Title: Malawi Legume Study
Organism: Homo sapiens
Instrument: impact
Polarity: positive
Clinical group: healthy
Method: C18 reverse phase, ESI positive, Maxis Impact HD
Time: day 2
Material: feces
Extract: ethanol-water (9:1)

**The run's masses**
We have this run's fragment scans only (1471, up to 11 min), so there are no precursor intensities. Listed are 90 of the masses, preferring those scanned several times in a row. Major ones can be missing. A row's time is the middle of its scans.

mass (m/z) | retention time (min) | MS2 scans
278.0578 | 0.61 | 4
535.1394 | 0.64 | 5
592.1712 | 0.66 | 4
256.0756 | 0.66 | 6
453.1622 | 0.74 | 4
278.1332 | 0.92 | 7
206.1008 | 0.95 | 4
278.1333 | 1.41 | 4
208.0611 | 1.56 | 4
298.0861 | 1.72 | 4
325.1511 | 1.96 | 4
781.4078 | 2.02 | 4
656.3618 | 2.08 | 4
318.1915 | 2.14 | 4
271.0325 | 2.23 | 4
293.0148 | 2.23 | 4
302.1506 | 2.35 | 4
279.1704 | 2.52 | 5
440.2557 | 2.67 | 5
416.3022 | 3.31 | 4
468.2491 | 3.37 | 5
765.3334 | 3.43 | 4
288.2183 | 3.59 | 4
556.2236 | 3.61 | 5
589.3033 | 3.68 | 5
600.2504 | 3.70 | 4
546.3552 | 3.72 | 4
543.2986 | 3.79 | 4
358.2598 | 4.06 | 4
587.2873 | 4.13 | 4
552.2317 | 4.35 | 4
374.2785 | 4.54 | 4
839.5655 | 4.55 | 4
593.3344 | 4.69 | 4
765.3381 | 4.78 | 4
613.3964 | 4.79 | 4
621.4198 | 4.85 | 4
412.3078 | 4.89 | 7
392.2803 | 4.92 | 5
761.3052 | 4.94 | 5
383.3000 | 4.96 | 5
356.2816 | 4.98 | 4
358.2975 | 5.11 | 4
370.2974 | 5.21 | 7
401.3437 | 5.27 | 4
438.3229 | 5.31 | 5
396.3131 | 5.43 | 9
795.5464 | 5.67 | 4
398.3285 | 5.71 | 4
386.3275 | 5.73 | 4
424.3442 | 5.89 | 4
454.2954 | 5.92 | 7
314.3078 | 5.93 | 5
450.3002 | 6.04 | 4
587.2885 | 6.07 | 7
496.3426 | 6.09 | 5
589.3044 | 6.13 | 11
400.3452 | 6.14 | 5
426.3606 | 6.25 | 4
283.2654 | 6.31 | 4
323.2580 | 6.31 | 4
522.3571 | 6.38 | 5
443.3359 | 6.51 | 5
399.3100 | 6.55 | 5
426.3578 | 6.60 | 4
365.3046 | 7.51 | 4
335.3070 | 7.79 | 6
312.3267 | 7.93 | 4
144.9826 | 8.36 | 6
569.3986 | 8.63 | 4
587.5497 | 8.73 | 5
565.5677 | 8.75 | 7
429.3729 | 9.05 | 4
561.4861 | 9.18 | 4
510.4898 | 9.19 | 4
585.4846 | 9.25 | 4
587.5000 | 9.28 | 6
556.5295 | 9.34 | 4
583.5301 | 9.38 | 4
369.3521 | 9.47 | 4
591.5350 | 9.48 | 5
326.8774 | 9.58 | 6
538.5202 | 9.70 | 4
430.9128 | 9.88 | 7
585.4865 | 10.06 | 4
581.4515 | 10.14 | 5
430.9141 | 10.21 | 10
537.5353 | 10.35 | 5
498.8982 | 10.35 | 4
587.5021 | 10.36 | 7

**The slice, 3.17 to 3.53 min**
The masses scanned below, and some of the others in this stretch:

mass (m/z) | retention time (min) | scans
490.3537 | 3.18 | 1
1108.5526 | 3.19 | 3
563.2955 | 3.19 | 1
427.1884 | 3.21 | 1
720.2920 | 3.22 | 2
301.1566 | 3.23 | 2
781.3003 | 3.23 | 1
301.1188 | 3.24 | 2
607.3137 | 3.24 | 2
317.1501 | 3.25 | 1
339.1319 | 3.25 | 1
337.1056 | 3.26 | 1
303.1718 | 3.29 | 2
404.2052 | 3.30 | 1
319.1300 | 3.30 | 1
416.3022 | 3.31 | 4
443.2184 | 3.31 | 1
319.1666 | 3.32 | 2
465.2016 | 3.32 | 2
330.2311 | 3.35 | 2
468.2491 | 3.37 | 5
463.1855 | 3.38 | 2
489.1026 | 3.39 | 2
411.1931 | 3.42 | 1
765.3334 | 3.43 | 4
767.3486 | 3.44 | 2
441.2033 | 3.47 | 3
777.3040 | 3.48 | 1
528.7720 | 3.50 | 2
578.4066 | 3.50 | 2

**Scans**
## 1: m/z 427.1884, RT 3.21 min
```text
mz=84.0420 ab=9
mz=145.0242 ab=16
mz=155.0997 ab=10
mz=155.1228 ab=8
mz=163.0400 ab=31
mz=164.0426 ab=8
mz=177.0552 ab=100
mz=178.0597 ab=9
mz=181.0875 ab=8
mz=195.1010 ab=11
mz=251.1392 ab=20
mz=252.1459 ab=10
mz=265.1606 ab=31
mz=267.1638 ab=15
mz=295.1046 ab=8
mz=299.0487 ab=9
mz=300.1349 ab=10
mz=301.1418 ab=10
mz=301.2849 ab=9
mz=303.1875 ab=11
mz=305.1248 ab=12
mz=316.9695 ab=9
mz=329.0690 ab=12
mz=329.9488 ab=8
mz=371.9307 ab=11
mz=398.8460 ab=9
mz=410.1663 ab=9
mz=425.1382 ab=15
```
C23H27N2O6+; most likely C23H26N2O6 as [M+H]+. No structure assigned. (p = 0.77).
Peak assignments:
m/z 145.0242 C4H5N2O4+
m/z 163.0400 C9H7O3+
m/z 177.0552 C10H9O3+
m/z 181.0875 C10H13O3+
m/z 195.1010 C11H15O3+
m/z 251.1392 C13H19N2O3+ (loss of C10H8O3)
m/z 265.1606 C19H21O+ (loss of C4H6N2O5)
m/z 303.1875 C21H23N2+ (loss of C2H4O6)
Possible structures for C23H26N2O6 [M+H]+ (probability):
0.16 COc1cc(C=CC(=O)NCCCNC(=O)C=Cc2ccc(O)c(OC)c2)ccc1O
0.08 COc1ccc(C=CC(=O)NCCCNC(=O)C=Cc2ccc(OC)c(O)c2)cc1O
0.05 COc1cc(C=CC(=O)NCCCCNC(=O)C=Cc2ccc(O)c(O)c2)ccc1O (in silico)
0.71 not listed

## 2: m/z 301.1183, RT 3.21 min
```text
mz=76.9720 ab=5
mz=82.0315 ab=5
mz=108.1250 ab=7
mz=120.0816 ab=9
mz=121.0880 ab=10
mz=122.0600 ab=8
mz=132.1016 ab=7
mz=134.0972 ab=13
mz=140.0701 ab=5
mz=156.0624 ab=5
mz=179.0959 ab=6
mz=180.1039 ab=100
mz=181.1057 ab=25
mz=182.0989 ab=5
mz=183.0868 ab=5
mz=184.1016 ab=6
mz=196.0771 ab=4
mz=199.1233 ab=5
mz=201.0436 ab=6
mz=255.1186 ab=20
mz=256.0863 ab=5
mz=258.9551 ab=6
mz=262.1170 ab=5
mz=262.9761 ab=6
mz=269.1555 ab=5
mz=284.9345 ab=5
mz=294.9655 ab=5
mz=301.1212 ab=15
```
C16H17N2O4+; most likely C16H16N2O4 as [M+H]+. No structure assigned. A better scan would help confirm this. (p = 0.73).
Peak assignments:
m/z 120.0816 C8H10N+ (loss of C8H7NO4)
m/z 122.0600 C7H8NO+ (loss of C9H9NO3)
m/z 134.0972 C9H12N+ (loss of C7H5NO4)
m/z 140.0701 C7H10NO2+ (loss of C9H7NO2)
m/z 180.1039 C10H14NO2+ (loss of C6H3NO2)
m/z 182.0989 C13H12N+ (loss of C3H5NO4)
m/z 196.0771 C13H10NO+ (loss of C3H7NO3)
m/z 199.1233 C13H15N2+ (loss of C3H2O4)
m/z 301.1212 C16H17N2O4+ (precursor)

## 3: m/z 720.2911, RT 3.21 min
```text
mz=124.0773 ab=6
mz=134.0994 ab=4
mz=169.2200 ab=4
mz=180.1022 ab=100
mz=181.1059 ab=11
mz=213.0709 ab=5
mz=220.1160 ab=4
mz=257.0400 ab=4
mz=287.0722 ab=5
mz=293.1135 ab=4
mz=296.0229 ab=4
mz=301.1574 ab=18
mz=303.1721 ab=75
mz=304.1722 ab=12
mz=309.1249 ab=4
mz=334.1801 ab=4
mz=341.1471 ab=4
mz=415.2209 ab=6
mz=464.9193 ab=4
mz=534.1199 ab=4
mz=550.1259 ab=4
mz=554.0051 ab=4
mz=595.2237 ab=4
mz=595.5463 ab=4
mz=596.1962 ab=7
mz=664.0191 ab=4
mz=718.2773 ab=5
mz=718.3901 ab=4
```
Formula candidates: C35H46NO15+, score 0.12. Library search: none.

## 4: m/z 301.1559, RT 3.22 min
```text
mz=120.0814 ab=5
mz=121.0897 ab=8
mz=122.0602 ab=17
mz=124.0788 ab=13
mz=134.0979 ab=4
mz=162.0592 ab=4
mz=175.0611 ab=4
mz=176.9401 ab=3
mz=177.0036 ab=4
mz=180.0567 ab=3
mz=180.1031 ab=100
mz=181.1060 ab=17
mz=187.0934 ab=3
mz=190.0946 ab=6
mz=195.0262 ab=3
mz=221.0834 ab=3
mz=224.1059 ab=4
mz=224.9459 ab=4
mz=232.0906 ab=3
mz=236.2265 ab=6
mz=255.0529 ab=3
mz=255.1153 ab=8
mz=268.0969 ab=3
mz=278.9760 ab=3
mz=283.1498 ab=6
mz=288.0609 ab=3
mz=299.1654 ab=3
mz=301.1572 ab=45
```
Composition C17H21N2O3+; not identified further. (p = 0.98).
Peak assignments:
m/z 120.0814 C8H10N+ (loss of C9H11NO3)
m/z 122.0602 C7H8NO+ (loss of C10H13NO2)
m/z 180.1031 C10H14NO2+ (loss of C7H7NO)
m/z 255.1153 C15H15N2O2+ (loss of C2H6O)
m/z 301.1572 C17H21N2O3+ (precursor)

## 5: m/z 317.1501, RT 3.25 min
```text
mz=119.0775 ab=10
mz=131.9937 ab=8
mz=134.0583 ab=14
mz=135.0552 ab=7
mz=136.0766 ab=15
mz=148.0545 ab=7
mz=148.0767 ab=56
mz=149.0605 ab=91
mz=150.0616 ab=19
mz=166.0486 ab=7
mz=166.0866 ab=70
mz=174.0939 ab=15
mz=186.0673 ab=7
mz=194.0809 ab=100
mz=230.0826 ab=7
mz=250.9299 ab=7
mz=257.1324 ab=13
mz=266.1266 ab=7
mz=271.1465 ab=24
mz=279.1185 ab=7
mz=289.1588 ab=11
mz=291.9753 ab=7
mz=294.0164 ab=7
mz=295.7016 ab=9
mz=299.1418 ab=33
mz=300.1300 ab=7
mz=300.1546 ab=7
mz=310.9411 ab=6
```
C17H21N2O4+; most likely C17H20N2O4 as [M+H]+. No structure assigned. (p = 0.79).
Peak assignments:
m/z 135.0552 C7H7N2O+ (loss of C10H14O3)
m/z 136.0766 C8H10NO+ (loss of C9H11NO3)
m/z 148.0767 C9H10NO+ (loss of C8H11NO3)
m/z 149.0605 C9H9O2+ (loss of C8H12N2O2)
m/z 166.0866 C9H12NO2+ (loss of C8H9NO2)
m/z 174.0939 C11H12NO+ (loss of C6H9NO3)
m/z 194.0809 C10H12NO3+ (loss of C7H9NO)
m/z 230.0826 C13H12NO3+ (loss of C4H9NO)
m/z 271.1465 C16H19N2O2+ (loss of CH2O2)
m/z 289.1588 C16H21N2O3+ (loss of CO)
m/z 299.1418 C17H19N2O3+ (loss of H2O)

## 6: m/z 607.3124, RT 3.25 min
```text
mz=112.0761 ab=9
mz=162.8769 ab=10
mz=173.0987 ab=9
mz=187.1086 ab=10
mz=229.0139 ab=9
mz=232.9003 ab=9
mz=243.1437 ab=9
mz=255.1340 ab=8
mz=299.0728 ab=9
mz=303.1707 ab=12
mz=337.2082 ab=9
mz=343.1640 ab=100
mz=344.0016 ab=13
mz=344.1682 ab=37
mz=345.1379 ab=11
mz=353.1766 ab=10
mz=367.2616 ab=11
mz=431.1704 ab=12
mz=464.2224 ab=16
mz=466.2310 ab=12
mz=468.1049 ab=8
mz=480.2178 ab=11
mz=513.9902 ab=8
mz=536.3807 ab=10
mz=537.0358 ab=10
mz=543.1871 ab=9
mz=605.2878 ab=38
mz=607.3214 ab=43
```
Best ion formula, uncertain: C33H43N4O7+. A better scan would help confirm this. (p = 0.79).
Peak assignments:
m/z 112.0761 C6H10NO+
m/z 187.1086 C8H15N2O3+
m/z 243.1437 C10H19N4O3+
m/z 255.1340 C12H19N2O4+
m/z 299.0728 C20H11O3+
m/z 337.2082 C13H29N4O6+
m/z 466.2310 C26H32N3O5+ (loss of C7H11NO2)
m/z 607.3214 C33H43N4O7+ (precursor)

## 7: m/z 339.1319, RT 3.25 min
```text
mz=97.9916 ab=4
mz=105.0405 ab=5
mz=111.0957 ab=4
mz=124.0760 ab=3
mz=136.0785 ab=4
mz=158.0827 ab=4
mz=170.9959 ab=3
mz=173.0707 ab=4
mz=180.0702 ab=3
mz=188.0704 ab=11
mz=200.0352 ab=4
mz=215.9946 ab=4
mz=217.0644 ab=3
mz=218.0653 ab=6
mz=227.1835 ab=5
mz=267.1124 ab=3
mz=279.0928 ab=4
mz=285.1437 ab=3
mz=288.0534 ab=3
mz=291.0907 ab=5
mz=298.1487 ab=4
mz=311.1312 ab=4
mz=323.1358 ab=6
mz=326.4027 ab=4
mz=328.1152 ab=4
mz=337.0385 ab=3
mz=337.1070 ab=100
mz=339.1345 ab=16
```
Elutes with scan 5, and together they fit one molecule, C17H20N2O4, as [M+H]+ there and [M+Na]+ here. That would make the ion C17H20N2NaO4+.

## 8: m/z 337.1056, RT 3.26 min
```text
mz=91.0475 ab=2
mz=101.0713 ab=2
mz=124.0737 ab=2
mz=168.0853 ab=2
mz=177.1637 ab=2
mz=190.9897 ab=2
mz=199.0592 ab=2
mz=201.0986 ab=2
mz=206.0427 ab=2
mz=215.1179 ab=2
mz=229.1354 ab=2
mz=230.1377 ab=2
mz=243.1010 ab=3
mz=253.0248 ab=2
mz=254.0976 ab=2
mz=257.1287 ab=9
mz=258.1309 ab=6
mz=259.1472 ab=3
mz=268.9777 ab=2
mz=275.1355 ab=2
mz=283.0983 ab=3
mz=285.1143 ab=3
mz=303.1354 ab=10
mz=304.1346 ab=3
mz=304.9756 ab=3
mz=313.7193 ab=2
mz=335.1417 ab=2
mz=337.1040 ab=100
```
Best ion formula, uncertain: C18H18NaO5+. Another ion of the same compound would help confirm this.

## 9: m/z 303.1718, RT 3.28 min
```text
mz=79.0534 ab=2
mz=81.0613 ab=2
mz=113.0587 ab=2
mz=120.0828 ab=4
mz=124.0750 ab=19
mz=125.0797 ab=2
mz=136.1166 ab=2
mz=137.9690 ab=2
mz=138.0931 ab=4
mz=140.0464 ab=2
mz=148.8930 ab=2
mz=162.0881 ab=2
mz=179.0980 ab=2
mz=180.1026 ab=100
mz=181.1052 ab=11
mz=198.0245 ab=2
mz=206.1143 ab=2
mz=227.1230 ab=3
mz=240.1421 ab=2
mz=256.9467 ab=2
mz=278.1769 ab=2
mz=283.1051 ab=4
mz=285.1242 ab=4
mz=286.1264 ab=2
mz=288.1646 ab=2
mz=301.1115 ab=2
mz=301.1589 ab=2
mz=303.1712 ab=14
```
Best ion formula, uncertain: C17H23N2O3+. (p = 0.53).
Peak assignments:
m/z 124.0750 C7H10NO+ (loss of C10H13NO2)
m/z 138.0931 C8H12NO+ (loss of C9H11NO2)
m/z 180.1026 C10H14NO2+ (loss of C7H9NO)
m/z 303.1712 C17H23N2O3+ (precursor)

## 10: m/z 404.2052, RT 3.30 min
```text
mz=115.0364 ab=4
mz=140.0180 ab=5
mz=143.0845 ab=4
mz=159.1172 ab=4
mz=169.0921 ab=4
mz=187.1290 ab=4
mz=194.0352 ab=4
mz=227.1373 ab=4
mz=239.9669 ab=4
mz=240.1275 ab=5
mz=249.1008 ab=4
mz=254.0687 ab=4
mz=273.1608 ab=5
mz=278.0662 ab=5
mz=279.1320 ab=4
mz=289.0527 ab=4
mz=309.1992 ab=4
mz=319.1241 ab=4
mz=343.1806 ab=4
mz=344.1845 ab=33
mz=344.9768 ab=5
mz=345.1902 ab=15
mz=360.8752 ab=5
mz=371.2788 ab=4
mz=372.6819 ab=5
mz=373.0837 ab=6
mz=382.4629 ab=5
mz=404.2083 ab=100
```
Best ion formula, uncertain: C20H31NNaO6+. A better scan would help confirm this. (p = 0.79).
Peak assignments:
m/z 115.0364 C3H8NaO3+
m/z 140.0180 C2H6NO6+
m/z 159.1172 C12H15+
m/z 254.0687 C11H12NO6+ (loss of C9H19Na)
m/z 278.0662 C11H13NNaO6+ (loss of C9H18)
m/z 344.1845 C18H27NNaO4+ (loss of C2H4O2)
m/z 404.2083 C20H31NNaO6+ (precursor)

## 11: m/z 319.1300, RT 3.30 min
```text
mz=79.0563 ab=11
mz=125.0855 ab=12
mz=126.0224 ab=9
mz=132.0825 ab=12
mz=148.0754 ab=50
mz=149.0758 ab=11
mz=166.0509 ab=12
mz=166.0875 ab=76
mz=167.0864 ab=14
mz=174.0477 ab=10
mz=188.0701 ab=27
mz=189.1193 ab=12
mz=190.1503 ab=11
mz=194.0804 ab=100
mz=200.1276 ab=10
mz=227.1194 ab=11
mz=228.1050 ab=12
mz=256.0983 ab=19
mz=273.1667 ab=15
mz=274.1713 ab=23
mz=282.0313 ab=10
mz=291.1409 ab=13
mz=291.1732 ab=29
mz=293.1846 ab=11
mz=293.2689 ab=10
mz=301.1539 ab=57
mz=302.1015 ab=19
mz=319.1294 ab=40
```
Best ion formula, uncertain: C16H19N2O5+. A better scan would help confirm this. (p = 0.77).
Peak assignments:
m/z 79.0563 C6H7+
m/z 132.0825 C9H10N+ (loss of C7H9NO5)
m/z 148.0754 C9H10NO+ (loss of C7H9NO4)
m/z 166.0509 C8H8NO3+ (loss of C8H11NO2)
m/z 166.0875 C9H12NO2+ (loss of C7H7NO3)
m/z 167.0864 C13H11+ (loss of C3H8N2O5)
m/z 188.0701 C11H10NO2+ (loss of C5H9NO3)
m/z 194.0804 C10H12NO3+ (loss of C6H7NO2)
m/z 227.1194 C14H15N2O+ (loss of C2H4O4)
m/z 228.1050 C14H14NO2+ (loss of C2H5NO3)
m/z 256.0983 C15H14NO3+ (loss of CH5NO2)
m/z 302.1015 C16H16NO5+ (loss of NH3)
m/z 319.1294 C16H19N2O5+ (precursor)

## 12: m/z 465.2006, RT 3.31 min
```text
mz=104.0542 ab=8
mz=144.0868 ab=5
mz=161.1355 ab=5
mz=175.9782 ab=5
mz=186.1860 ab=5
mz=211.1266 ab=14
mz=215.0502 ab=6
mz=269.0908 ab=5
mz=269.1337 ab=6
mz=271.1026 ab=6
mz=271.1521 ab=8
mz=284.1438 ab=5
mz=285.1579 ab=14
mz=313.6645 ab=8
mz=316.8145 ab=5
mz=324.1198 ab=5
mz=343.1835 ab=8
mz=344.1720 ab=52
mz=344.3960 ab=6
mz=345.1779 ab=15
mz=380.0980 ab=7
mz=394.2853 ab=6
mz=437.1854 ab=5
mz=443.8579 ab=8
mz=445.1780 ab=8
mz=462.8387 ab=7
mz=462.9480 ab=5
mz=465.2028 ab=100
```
C24H30N2NaO6+; most likely C24H30N2O6 as [M+Na]+. No structure assigned. Another ion of the same compound would help confirm this. (p = 0.75).
Peak assignments:
m/z 186.1860 C11H24NO+
m/z 324.1198 C17H19NNaO4+ (loss of C7H11NO2)
m/z 465.2028 C24H30N2NaO6+ (precursor)

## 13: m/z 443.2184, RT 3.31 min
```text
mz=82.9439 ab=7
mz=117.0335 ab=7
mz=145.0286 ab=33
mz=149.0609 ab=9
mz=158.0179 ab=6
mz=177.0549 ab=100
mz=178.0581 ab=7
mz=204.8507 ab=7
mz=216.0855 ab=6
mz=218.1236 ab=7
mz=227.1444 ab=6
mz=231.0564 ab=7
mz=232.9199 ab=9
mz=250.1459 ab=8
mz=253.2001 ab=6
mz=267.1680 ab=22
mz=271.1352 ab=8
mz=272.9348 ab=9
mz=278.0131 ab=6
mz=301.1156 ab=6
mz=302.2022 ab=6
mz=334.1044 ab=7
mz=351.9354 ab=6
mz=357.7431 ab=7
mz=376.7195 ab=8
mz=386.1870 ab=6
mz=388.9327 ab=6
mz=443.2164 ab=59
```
Comes out with scan 12, and the two masses fit one molecule, C24H30N2O6, as [M+Na]+ there and [M+H]+ here. So this ion is probably C24H31N2O6+.
Peak assignments:
m/z 117.0335 C8H5O+
m/z 145.0286 C9H5O2+
m/z 149.0609 C9H9O2+
m/z 177.0549 C10H9O3+
m/z 216.0855 C9H14NO5+
m/z 227.1444 C16H19O+
m/z 250.1459 C14H20NO3+ (loss of C10H11NO3)
m/z 271.1352 C17H19O3+ (loss of C7H12N2O3)
m/z 443.2164 C24H31N2O6+ (precursor)

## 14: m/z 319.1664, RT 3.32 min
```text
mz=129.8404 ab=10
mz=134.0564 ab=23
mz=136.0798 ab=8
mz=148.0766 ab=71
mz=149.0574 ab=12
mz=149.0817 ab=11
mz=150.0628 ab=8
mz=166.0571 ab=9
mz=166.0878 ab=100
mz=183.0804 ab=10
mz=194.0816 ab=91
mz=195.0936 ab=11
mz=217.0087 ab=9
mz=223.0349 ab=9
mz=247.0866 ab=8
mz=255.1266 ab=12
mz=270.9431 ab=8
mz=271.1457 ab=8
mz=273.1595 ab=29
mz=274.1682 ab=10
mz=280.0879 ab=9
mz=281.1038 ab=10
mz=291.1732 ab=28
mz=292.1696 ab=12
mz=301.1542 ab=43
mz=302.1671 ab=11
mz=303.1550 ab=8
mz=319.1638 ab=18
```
C17H23N2O4+; most likely C17H22N2O4 as [M+H]+. No structure assigned. (p = 0.87).
Peak assignments:
m/z 148.0766 C9H10NO+ (loss of C8H13NO3)
m/z 149.0574 C4H9N2O4+ (loss of C13H14)
m/z 166.0878 C9H12NO2+ (loss of C8H11NO2)
m/z 183.0804 C13H11O+ (loss of C4H12N2O3)
m/z 194.0816 C10H12NO3+ (loss of C7H11NO)
m/z 271.1457 C16H19N2O2+ (loss of CH4O2)
m/z 273.1595 C16H21N2O2+ (loss of CH2O2)
m/z 291.1732 C16H23N2O3+ (loss of CO)
m/z 301.1542 C17H21N2O3+ (loss of H2O)
m/z 319.1638 C17H23N2O4+ (precursor)

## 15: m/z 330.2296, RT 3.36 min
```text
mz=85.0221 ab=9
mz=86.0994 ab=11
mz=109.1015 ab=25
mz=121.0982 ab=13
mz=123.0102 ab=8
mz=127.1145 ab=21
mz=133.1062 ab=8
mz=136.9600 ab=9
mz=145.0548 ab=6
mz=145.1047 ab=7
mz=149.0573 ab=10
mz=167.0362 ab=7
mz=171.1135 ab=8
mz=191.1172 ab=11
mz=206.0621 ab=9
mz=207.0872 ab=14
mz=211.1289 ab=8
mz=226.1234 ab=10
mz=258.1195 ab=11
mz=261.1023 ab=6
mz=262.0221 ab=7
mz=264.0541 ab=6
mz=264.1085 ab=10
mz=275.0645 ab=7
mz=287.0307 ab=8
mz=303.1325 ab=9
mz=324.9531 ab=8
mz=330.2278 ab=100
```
Best ion formula, uncertain: C17H32NO5+. A better scan would help confirm this.

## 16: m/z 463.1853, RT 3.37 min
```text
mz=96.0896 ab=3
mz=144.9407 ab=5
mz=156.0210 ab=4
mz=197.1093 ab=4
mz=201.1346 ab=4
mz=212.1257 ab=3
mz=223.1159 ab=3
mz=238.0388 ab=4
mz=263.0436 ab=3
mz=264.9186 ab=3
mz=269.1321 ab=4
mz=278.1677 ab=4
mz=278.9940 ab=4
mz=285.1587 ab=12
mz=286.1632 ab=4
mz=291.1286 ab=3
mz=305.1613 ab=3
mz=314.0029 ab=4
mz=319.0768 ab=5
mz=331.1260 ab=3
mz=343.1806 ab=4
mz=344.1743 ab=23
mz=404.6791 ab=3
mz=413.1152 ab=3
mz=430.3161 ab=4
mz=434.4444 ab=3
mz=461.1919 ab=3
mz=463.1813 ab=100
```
[M+Na]+ of C24H28N2O6; best candidate, uncertain: Diferuloyl putrescine, COc1cc(C=CC(=O)NCCCCNC(=O)C=Cc2ccc(O)c(OC)c2)ccc1O. A better scan would help confirm this. (p = 0.61).
Peak assignments:
m/z 197.1093 C13H13N2+
m/z 212.1257 C9H19NNaO3+
m/z 331.1260 C15H20N2NaO5+ (loss of C9H8O)
m/z 463.1813 C24H28N2NaO6+ (precursor)
Possible structures for C24H28N2O6 [M+Na]+ (probability):
0.61 Diferuloyl putrescine, COc1cc(C=CC(=O)NCCCCNC(=O)C=Cc2ccc(O)c(OC)c2)ccc1O
0.05 COc1ccc(C=CC(=O)NCCCCNC(=O)C=Cc2ccc(OC)c(O)c2)cc1O
0.34 not listed

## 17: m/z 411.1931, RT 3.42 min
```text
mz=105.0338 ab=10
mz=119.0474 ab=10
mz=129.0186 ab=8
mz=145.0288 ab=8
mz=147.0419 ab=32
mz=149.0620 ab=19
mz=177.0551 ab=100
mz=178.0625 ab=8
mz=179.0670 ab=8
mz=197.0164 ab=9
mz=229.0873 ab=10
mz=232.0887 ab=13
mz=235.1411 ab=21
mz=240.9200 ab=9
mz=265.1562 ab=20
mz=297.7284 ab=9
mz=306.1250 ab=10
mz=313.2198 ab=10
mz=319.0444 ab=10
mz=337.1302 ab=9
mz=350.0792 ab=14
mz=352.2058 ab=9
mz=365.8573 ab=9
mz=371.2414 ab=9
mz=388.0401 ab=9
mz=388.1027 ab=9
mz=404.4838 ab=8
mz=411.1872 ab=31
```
C23H27N2O5+; most likely C23H26N2O5 as [M+H]+. No structure assigned. (p = 0.80).
Peak assignments:
m/z 105.0338 C7H5O+
m/z 129.0186 C5H5O4+
m/z 145.0288 C9H5O2+
m/z 147.0419 C4H7N2O4+
m/z 149.0620 C9H9O2+
m/z 177.0551 C10H9O3+
m/z 179.0670 C5H11N2O5+
m/z 229.0873 C14H13O3+ (loss of C9H14N2O2)
m/z 265.1562 C14H21N2O3+ (loss of C9H6O2)
Possible structures for C23H26N2O5 [M+H]+ (probability):
0.39 COc1cc(C=CC(=O)NCCCCNC(=O)C=Cc2ccc(O)cc2)ccc1O
0.06 Coumaroyl feruloylputrescine, COc1cc(C=CC(=O)N(CCCCN)C(=O)C=Cc2ccc(O)cc2)ccc1O
0.03 COc1ccc(C=CC(=O)NCCCCNC(=O)C=Cc2cccc(O)c2)cc1O
0.52 not listed

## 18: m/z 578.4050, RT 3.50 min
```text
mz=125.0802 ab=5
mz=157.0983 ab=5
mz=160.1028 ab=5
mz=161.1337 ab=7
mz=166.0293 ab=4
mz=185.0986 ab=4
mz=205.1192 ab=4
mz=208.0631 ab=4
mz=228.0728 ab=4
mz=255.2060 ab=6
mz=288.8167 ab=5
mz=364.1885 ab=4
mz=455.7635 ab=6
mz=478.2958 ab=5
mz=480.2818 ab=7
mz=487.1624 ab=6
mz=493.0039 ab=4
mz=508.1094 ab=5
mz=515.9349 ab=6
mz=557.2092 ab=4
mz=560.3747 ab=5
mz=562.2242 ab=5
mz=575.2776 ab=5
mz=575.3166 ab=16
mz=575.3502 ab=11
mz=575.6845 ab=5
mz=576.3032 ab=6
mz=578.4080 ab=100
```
Best ion formula, uncertain: C33H56NO7+. A better scan would help confirm this.

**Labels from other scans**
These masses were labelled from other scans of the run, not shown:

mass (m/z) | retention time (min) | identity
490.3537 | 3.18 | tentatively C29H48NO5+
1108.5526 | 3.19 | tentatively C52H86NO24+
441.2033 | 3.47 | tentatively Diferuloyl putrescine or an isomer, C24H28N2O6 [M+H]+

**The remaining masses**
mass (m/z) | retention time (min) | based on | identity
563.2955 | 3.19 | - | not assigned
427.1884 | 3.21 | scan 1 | probably C23H26N2O6 [M+H]+
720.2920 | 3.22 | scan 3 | not assigned
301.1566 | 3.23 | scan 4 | C17H21N2O3+
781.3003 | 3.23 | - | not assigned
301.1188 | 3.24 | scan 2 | probably C16H16N2O4 [M+H]+
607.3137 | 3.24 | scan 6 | tentatively C33H43N4O7+
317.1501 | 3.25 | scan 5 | probably C17H20N2O4 [M+H]+
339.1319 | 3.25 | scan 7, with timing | probably [M+Na]+ of the molecule that gives 317.1501 (C17H20N2O4)
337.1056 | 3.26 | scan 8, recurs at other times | tentatively C18H18NaO5+ (perhaps background, or a peak's tail)
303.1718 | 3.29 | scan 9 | tentatively C17H23N2O3+
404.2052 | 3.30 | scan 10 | tentatively C20H31NNaO6+
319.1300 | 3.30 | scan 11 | tentatively C16H19N2O5+
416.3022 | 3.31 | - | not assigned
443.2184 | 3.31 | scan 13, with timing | probably [M+H]+ of the molecule that gives 465.2016 (C24H30N2O6)
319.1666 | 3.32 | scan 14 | probably C17H22N2O4 [M+H]+
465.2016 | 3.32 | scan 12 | probably C24H30N2O6 [M+Na]+
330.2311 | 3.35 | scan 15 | tentatively C17H32NO5+
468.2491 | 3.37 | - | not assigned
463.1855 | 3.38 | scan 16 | tentatively Diferuloyl putrescine, C24H28N2O6 [M+Na]+
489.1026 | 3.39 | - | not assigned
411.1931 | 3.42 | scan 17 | probably C23H26N2O5 [M+H]+
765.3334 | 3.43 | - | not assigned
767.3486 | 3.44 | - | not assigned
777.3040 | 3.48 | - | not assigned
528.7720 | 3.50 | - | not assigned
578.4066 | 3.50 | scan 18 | tentatively C33H56NO7+

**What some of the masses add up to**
- At 3.25 min, 2 masses probably come from one molecule, C17H20N2O4: 317.1501 [M+H]+ and 339.1319 [M+Na]+.
- At 3.32 min, 2 masses probably come from one molecule, C24H30N2O6: 465.2016 [M+Na]+ and 443.2184 [M+H]+.